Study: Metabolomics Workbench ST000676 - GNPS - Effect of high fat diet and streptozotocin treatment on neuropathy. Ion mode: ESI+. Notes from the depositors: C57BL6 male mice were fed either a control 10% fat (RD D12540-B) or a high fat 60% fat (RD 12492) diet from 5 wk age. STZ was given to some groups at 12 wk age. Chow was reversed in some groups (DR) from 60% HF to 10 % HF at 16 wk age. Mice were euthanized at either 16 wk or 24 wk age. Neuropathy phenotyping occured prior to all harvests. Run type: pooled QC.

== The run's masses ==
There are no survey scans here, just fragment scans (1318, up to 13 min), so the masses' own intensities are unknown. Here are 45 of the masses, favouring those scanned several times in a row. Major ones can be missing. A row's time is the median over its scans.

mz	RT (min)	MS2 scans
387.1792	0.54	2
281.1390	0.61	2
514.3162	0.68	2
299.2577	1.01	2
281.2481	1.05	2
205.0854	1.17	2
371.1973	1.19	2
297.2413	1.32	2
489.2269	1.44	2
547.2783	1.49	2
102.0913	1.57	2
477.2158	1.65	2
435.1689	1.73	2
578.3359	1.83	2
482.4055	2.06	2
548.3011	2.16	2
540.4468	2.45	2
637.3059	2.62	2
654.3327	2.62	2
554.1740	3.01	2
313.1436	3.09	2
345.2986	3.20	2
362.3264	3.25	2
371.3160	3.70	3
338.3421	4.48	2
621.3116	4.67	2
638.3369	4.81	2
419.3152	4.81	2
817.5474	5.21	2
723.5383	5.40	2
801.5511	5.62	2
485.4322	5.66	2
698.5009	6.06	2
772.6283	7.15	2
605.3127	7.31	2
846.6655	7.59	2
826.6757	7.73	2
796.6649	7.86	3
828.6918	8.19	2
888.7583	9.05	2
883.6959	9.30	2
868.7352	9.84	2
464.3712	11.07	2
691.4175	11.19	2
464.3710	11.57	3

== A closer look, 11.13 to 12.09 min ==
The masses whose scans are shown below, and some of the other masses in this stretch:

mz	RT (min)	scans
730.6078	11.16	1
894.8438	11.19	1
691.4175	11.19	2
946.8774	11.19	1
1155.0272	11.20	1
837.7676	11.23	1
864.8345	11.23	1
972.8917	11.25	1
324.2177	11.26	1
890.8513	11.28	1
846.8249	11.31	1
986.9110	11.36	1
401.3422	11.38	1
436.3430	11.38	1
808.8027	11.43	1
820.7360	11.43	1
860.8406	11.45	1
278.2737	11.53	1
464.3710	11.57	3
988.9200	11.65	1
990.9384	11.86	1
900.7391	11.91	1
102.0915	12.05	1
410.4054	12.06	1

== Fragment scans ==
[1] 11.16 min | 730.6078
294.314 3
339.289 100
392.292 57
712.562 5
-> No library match. Ranked ion formulas (unconfirmed): C42H85NO6P+, score 0.75. If right, neutral C42H84NO6P, [M+H]+. Assuming C42H85NO6P+: peaks explained: 392.292 C20H43NO4P+, 339.289 C21H39O3+.

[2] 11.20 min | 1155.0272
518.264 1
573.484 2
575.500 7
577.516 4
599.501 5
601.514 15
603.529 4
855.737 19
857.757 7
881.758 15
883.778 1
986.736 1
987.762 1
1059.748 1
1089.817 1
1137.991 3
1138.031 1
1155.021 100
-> Ion formula C73H136NO8+; adduct and structure open.

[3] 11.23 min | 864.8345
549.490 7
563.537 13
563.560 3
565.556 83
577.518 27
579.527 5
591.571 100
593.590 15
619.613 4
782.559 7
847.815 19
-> Best ion formula, uncertain: C55H110NO5+.
Peak assignments:
847.815 = C55H107O5+ (NH3 lost)
591.571 = C39H75O3+
565.556 = C37H73O3+
563.537 = C37H71O3+

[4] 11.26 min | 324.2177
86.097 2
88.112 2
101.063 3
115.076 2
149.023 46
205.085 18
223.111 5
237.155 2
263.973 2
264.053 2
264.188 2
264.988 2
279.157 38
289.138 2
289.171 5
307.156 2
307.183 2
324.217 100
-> Best ion formula, uncertain: C18H30NO4+. This scan alone may not settle the call.

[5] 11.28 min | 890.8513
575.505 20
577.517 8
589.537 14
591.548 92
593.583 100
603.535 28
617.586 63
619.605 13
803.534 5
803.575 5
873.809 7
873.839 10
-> Best ion formula, uncertain: C57H112NO5+.
Peak assignments:
619.605 = C41H79O3+
617.586 = C41H77O3+
593.583 = C39H77O3+
577.517 = C37H69O4+

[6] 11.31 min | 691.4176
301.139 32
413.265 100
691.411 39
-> Best ion formula, uncertain: C40H60NaO8+. Estimated probability 0.59.
Peak assignments:
691.411 = precursor
413.265 = C24H38NaO4+
301.139 = C16H22NaO4+

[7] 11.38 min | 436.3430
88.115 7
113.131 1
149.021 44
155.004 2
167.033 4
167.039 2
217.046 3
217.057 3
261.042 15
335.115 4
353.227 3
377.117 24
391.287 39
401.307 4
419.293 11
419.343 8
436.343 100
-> Ion formula C26H46NO4+; adduct and structure open. This scan alone may not settle the call.

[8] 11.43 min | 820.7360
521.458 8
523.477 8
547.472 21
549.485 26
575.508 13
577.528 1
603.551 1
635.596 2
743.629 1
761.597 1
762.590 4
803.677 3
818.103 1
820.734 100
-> Ion formula C51H98NO6+; adduct and structure open. Estimated probability 0.99. Likely class: Glycerolipids.
Peak assignments:
820.734 = precursor
635.596 = C41H79O4+ (C10H19NO2 lost)
549.485 = C35H65O4+
547.472 = C35H63O4+
521.458 = C33H61O4+

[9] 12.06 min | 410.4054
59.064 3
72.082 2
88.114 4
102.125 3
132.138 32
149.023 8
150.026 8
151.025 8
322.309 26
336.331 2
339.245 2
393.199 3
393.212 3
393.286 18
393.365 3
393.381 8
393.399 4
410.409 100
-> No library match. Formula: undetermined. Mass differences fit NH3 to 393.381. Small ions: 132.138 C7H18NO+, 72.082 C4H10N+.

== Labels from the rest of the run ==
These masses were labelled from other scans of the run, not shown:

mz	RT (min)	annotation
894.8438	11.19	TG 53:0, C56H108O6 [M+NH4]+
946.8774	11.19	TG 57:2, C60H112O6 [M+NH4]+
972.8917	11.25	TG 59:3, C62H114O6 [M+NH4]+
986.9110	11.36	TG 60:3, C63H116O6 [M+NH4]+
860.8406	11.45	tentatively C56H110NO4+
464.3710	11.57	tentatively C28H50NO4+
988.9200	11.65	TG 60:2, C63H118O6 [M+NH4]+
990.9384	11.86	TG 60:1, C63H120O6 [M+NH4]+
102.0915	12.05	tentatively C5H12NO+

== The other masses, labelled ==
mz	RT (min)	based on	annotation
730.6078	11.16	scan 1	unknown
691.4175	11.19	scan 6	tentatively C40H60NaO8+
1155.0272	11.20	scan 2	probably C73H136NO8+
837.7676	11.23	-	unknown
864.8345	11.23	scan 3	tentatively C55H110NO5+
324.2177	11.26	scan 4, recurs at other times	tentatively C18H30NO4+ (perhaps background, or a peak's tail)
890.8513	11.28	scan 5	tentatively C57H112NO5+
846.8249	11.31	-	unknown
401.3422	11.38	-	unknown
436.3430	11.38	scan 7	probably C26H46NO4+
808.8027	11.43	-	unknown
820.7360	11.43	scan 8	C51H98NO6+
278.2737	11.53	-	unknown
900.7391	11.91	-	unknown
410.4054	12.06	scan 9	unknown